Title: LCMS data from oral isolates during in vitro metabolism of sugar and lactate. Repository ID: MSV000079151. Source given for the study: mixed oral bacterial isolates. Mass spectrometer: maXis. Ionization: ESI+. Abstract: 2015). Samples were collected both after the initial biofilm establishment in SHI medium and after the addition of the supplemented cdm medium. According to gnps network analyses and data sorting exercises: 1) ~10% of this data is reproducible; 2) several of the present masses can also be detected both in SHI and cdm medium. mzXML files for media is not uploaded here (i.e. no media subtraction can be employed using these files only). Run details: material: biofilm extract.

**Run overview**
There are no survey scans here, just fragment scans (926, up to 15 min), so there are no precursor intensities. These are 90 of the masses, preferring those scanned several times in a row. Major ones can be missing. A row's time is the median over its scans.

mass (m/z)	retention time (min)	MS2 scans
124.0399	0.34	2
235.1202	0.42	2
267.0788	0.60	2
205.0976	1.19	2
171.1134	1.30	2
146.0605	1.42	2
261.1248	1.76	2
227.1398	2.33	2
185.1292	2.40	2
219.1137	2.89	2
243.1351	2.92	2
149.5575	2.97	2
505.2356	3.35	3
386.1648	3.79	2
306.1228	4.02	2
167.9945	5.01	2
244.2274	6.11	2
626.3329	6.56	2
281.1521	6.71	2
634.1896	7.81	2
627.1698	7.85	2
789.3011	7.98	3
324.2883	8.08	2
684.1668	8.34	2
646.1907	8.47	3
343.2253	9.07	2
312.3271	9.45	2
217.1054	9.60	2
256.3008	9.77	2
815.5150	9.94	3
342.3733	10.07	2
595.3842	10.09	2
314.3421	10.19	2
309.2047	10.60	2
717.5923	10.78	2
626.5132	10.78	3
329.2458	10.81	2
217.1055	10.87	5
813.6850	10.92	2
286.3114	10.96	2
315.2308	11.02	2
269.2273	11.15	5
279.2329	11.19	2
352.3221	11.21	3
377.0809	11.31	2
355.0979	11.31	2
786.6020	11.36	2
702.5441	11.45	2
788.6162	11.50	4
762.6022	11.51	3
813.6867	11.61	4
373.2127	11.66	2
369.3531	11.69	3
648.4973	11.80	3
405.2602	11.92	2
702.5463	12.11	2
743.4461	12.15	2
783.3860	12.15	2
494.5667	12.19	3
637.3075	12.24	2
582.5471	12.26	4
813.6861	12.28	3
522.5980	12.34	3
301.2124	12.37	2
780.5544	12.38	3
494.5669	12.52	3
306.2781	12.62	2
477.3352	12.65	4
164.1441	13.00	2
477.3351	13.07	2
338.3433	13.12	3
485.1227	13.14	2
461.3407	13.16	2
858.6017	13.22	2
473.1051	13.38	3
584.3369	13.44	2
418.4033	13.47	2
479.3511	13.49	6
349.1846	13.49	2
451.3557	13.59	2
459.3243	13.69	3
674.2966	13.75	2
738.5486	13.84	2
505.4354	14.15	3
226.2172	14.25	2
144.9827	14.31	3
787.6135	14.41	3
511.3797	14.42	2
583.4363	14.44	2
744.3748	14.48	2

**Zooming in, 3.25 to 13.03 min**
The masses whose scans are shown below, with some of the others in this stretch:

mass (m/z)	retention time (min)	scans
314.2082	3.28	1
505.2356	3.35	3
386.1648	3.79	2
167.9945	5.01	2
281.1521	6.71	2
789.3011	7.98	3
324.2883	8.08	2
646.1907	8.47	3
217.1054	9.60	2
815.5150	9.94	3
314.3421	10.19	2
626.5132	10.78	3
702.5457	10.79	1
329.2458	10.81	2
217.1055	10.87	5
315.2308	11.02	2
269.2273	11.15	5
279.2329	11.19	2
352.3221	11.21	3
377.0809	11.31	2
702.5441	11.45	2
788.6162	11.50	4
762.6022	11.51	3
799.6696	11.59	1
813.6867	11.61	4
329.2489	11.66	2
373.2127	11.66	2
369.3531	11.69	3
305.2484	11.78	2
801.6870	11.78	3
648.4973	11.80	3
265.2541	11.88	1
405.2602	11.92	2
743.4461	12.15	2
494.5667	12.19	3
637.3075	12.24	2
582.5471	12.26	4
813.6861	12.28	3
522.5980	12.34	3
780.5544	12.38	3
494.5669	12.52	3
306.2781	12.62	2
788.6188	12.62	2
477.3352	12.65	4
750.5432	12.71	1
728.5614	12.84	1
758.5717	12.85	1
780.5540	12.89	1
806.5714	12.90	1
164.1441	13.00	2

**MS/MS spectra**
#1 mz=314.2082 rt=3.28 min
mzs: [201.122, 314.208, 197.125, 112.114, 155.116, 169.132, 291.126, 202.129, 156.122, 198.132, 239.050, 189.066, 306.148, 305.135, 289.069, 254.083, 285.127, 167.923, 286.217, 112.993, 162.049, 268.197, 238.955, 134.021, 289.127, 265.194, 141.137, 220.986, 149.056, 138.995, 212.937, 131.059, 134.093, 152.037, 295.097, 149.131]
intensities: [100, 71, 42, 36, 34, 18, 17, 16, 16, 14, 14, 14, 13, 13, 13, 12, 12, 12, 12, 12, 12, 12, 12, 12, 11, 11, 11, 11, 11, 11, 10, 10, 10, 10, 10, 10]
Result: Best ion formula, uncertain: C15H28N3O4+.

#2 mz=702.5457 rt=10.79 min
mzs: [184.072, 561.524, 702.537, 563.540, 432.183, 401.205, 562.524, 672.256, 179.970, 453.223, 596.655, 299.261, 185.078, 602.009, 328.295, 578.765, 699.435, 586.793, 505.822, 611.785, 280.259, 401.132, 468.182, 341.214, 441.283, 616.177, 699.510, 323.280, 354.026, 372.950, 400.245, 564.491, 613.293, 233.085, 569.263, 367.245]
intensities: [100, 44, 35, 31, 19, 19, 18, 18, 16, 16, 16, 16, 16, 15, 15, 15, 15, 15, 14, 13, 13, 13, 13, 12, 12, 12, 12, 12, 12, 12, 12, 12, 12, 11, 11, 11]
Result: Best ion formula, uncertain: C39H77NO7P+.

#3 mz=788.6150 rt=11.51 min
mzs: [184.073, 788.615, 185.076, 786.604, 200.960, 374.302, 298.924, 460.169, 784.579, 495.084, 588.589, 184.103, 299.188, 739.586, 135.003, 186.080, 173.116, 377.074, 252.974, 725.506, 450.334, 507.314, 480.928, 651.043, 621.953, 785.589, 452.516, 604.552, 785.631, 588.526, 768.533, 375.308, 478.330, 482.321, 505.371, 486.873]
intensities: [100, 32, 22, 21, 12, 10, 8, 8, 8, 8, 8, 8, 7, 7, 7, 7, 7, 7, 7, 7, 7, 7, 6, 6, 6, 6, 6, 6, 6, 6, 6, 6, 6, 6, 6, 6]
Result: PC 36:1, C44H86NO8P, [M+H]+; phosphatidylcholine by its class-specific fragments.
Peak formulas, by exact mass:
173.116 = C9H17O3+
184.073 = C5H15NO4P+
374.302 = C24H40NO2+
450.334 = C23H49NO5P+
452.516 = C31H66N+
478.330 = C24H49NO6P+
482.321 = C23H49NO7P+
788.615 = precursor

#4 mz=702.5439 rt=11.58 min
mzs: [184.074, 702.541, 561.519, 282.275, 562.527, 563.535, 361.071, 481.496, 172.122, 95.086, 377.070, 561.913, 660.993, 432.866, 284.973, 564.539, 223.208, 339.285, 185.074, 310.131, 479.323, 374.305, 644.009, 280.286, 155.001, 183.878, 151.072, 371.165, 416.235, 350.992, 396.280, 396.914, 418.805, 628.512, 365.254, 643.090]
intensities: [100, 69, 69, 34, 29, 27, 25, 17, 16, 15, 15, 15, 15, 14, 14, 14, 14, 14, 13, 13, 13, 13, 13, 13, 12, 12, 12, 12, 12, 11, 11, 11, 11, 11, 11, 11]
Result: The ion is best explained as C39H77NO7P+.
Peak formulas, by exact mass:
95.086 = C7H11+
339.285 = C21H39O3+
374.305 = C24H40NO2+
481.496 = C32H65O2+
561.519 = C37H69O3+
562.527 = C33H73NO3P+
702.541 = precursor

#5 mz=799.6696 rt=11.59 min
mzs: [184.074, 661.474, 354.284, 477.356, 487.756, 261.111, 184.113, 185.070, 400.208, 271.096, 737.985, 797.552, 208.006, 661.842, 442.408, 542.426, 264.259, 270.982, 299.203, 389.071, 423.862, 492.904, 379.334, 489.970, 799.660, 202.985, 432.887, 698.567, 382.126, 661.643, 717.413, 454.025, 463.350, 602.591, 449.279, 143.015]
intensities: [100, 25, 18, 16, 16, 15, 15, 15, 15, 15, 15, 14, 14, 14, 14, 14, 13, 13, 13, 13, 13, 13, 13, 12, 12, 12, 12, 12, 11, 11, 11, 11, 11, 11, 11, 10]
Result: SM 41:2;O2, C46H91N2O6P, [M+H]+; sphingomyelin by its class-specific fragments.
Peak formulas, by exact mass:
184.113 = C13H14N+
299.203 = C20H27O2+
449.279 = C21H42N2O6P+
463.350 = C25H52O5P+
799.660 = precursor

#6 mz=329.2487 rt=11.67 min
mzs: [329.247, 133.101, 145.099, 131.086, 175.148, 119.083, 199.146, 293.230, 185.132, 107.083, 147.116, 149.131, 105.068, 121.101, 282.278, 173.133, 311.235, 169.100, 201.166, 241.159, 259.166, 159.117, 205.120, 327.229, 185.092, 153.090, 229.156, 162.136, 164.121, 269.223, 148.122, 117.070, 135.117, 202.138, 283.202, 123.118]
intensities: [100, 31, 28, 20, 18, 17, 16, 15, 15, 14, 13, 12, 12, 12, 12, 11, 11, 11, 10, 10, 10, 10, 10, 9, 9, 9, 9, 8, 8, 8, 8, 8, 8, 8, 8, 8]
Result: Ion formula C22H33O2+; adduct and structure open. Confidence 0.99.
Peak formulas, by exact mass:
105.068 = C8H9+
117.070 = C9H9+
121.101 = C9H13+
123.118 = C9H15+
131.086 = C10H11+
133.101 = C10H13+
135.117 = C10H15+
145.099 = C11H13+
147.116 = C11H15+
149.131 = C11H17+
153.090 = C9H13O2+
159.117 = C12H15+
169.100 = C13H13+
173.133 = C13H17+
175.148 = C13H19+
185.132 = C14H17+
199.146 = C15H19+
205.120 = C13H17O2+
229.156 = C16H21O+
241.159 = C17H21O+
259.166 = C17H23O2+
269.223 = C20H29+
283.202 = C20H27O+
311.235 = C22H31O+
329.247 = precursor

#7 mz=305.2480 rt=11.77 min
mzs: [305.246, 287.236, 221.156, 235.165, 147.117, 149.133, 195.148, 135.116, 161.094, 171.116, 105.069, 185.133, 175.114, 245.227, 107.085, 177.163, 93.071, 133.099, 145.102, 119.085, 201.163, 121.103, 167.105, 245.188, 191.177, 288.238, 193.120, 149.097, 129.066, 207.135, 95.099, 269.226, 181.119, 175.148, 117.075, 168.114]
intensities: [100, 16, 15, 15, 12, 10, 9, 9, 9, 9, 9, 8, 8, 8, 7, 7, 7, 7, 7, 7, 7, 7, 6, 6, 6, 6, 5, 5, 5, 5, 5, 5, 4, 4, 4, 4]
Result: Ion formula C20H33O2+; adduct and structure open. Confidence 1.00.
Peak formulas, by exact mass:
93.071 = C7H9+
105.069 = C8H9+
107.085 = C8H11+
119.085 = C9H11+
121.103 = C9H13+
135.116 = C10H15+
145.102 = C11H13+
147.117 = C11H15+
149.097 = C10H13O+
149.133 = C11H17+
161.094 = C11H13O+
167.105 = C10H15O2+
175.148 = C13H19+
177.163 = C13H21+
191.177 = C14H23+
193.120 = C12H17O2+
201.163 = C15H21+
207.135 = C13H19O2+
221.156 = C14H21O2+
245.188 = C17H25O+
245.227 = C18H29+
269.226 = C20H29+
287.236 = C20H31O+
305.246 = precursor

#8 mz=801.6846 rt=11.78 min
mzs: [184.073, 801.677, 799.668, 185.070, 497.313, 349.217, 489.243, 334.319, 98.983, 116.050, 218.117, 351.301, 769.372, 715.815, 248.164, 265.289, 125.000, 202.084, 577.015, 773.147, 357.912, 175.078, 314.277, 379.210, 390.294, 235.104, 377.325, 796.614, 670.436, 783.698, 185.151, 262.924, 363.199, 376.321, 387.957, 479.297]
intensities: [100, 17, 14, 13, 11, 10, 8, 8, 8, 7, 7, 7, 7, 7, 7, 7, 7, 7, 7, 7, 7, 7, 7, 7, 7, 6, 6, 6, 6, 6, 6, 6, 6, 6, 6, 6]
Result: Lipid: SM 41:1;O2 (C46H93N2O6P, [M+H]+). Only the total of carbons and double bonds is known.
Peak formulas, by exact mass:
98.983 = H4O4P+
116.050 = C8H6N+
184.073 = C5H15NO4P+
185.151 = C11H21O2+
218.117 = C13H16NO2+
248.164 = C15H22NO2+
265.289 = C19H37+
376.321 = C24H42NO2+
801.677 = precursor

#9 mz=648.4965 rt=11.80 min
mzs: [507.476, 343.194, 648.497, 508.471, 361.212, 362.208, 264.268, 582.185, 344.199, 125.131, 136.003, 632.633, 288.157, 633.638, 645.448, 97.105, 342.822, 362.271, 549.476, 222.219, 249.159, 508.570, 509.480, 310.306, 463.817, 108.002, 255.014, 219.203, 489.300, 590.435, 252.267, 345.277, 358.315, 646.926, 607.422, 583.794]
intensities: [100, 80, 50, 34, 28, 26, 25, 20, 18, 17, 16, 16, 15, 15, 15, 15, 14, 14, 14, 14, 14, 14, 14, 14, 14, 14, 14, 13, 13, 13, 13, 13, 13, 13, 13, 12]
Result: Best ion formula, uncertain: C35H71NO7P+. A better scan would help confirm this.

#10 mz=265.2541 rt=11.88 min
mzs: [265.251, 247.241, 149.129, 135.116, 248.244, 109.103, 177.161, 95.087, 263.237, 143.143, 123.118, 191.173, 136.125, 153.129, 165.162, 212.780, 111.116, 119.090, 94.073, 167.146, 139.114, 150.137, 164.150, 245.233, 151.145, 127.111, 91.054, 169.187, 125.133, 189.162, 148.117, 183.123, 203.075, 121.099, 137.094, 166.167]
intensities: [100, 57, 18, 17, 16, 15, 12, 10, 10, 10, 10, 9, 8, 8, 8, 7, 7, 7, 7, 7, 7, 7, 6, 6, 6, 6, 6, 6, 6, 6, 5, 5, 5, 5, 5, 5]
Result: Ion formula C18H33O+; adduct and structure open. Confidence 0.98.
Peak formulas, by exact mass:
91.054 = C7H7+
95.087 = C7H11+
109.103 = C8H13+
111.116 = C8H15+
123.118 = C9H15+
125.133 = C9H17+
127.111 = C8H15O+
135.116 = C10H15+
137.094 = C9H13O+
143.143 = C9H19O+
153.129 = C10H17O+
165.162 = C12H21+
177.161 = C13H21+
247.241 = C18H31+
265.251 = precursor

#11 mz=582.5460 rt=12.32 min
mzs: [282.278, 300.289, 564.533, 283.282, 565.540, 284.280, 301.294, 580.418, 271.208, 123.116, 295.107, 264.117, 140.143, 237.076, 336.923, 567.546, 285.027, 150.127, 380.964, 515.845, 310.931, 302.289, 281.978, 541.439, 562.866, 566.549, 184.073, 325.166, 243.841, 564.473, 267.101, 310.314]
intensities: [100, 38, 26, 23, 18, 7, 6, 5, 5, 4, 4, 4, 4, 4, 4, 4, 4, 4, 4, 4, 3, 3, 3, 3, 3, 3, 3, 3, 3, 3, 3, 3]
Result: Likely formula C36H71NO4 ([M+H]+, ion C36H72NO4+). Confidence 0.93.
Peak formulas, by exact mass:
123.116 = C9H15+
271.208 = C19H27O+
282.278 = C18H36NO+
300.289 = C18H38NO2+
564.533 = C36H70NO3+

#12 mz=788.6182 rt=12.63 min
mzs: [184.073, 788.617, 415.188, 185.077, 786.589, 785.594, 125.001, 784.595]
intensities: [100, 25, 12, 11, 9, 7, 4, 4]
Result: Lipid: PC 36:1 (C44H86NO8P, [M+H]+).
Peak formulas, by exact mass:
125.001 = C2H6O4P+
788.617 = precursor

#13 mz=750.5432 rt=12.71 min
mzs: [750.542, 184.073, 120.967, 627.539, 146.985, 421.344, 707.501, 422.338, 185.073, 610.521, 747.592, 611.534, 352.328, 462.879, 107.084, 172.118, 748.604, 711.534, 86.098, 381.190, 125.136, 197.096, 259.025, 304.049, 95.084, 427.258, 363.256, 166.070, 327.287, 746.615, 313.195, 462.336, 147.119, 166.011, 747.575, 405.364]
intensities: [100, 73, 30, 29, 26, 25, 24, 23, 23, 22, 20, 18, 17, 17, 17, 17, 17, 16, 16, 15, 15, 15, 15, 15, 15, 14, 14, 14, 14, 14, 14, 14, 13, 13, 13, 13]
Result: Best ion formula, uncertain: C41H78NNaO7P+. Another ion of the same compound would help confirm this. Confidence 0.62.
Peak formulas, by exact mass:
120.967 = C2H2O4P+
146.985 = C4H4O4P+
166.011 = C5H5NNaO4+
197.096 = C14H13O+
327.287 = C20H39O3+
707.501 = C39H73NaO7P+
750.542 = precursor

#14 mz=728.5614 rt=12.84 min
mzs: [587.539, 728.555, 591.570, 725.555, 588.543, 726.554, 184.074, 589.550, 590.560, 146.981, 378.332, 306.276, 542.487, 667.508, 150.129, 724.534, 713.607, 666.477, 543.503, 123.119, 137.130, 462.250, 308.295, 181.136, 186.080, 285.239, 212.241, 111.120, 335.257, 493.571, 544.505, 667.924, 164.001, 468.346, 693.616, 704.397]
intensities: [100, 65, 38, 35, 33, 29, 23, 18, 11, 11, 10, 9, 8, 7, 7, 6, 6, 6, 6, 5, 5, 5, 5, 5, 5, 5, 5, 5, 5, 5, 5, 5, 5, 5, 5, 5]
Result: Ion formula C41H79NO7P+; adduct and structure open. Confidence 0.93. Likely class: Glycerophospholipids.
Peak formulas, by exact mass:
285.239 = C17H33O3+
306.276 = C20H36NO+
308.295 = C20H38NO+
335.257 = C21H35O3+
468.346 = C23H51NO6P+
493.571 = C35H73+
542.487 = C36H64NO2+
587.539 = C39H71O3+
591.570 = C39H75O3+
666.477 = C38H69NO6P+
667.508 = C39H72O6P+
728.555 = precursor

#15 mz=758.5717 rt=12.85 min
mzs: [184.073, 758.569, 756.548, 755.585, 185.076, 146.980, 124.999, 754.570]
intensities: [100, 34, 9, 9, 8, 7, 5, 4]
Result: Probably PC 34:2, C42H80NO8P, as [M+H]+. Confidence 0.89.
Peak formulas, by exact mass:
124.999 = C2H6O4P+
184.073 = C5H15NO4P+
758.569 = precursor

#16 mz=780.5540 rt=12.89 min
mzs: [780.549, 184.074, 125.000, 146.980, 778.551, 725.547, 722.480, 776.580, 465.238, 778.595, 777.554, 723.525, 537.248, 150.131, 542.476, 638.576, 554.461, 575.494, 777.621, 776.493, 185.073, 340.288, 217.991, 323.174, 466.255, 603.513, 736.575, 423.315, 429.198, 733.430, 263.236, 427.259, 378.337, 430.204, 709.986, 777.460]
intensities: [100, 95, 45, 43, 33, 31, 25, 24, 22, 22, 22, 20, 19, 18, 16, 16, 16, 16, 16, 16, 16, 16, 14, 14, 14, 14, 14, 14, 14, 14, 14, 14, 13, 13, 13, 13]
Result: Elutes with scan 15, and together they fit one molecule, C42H80NO8P, as [M+H]+ there and [M+Na]+ here. The ion is then C42H80NNaO8P+.
Peak formulas, by exact mass:
465.238 = C23H39NaO6P+
554.461 = C31H66NNaO3P+
780.549 = precursor

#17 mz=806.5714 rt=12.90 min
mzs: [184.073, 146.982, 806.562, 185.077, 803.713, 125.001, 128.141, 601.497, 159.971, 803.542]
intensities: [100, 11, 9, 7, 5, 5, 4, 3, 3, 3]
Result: Tentatively the lipid PC 38:6 (C46H80NO8P, [M+H]+). A better scan would help confirm this. Confidence 0.65.
Peak formulas, by exact mass:
125.001 = C2H6O4P+
184.073 = C5H15NO4P+
806.562 = precursor

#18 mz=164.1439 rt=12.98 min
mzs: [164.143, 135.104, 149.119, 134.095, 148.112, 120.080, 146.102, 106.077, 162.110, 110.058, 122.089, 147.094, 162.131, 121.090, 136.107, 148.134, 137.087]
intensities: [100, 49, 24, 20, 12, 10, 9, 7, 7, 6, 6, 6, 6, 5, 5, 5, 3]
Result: Likely formula C11H17N ([M+H]+, ion C11H18N+). Confidence 0.96. Likely class: Pyridines and derivatives.
Peak formulas, by exact mass:
120.080 = C8H10N+
134.095 = C9H12N+
148.112 = C10H14N+
164.143 = precursor

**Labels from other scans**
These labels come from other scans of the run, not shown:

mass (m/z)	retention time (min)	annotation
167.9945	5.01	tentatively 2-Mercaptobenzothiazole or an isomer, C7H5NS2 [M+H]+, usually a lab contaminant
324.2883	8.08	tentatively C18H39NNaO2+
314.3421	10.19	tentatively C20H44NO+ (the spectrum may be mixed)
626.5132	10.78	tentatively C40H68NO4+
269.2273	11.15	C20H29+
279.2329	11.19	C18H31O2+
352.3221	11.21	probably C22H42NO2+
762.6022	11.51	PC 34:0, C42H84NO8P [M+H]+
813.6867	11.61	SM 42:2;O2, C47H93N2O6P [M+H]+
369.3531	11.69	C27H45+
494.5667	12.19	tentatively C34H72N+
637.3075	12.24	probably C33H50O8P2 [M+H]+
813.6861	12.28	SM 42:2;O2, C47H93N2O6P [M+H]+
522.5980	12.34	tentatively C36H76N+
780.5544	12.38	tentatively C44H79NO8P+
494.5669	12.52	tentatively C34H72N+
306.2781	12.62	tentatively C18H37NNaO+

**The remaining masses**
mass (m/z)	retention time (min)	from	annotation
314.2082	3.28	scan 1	tentatively C15H28N3O4+
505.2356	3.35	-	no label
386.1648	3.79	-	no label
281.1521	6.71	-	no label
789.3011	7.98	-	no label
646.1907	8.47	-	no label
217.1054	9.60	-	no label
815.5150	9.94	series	likely an ethoxylated polymer, one of a series 44.026 Da apart in neutral mass
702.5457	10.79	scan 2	tentatively C39H77NO7P+
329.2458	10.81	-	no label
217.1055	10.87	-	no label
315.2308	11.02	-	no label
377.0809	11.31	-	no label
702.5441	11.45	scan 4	C39H77NO7P+
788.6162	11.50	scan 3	PC 36:1, C44H86NO8P [M+H]+
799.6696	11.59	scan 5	SM 41:2;O2, C46H91N2O6P [M+H]+
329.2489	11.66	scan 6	C22H33O2+
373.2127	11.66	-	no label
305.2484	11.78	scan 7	C20H33O2+
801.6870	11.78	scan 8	SM 41:1;O2, C46H93N2O6P [M+H]+
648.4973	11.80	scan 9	tentatively C35H71NO7P+
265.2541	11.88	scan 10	C18H33O+
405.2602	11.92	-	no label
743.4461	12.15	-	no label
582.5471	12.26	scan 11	probably C36H71NO4 [M+H]+
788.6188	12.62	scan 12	PC 36:1, C44H86NO8P [M+H]+
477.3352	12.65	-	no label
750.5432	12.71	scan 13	tentatively C41H78NNaO7P+
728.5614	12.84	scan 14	C41H79NO7P+
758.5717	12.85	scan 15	likely PC 34:2, C42H80NO8P [M+H]+
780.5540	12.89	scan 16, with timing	probably [M+Na]+ of the molecule that gives 758.5717 (likely PC 34:2)
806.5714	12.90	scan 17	tentatively PC 38:6, C46H80NO8P [M+H]+
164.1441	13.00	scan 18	probably C11H17N [M+H]+

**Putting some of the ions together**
- At 12.85 min, 2 masses probably come from one molecule, likely PC 34:2 (C42H80NO8P): 758.5717 [M+H]+ and 780.5540 [M+Na]+.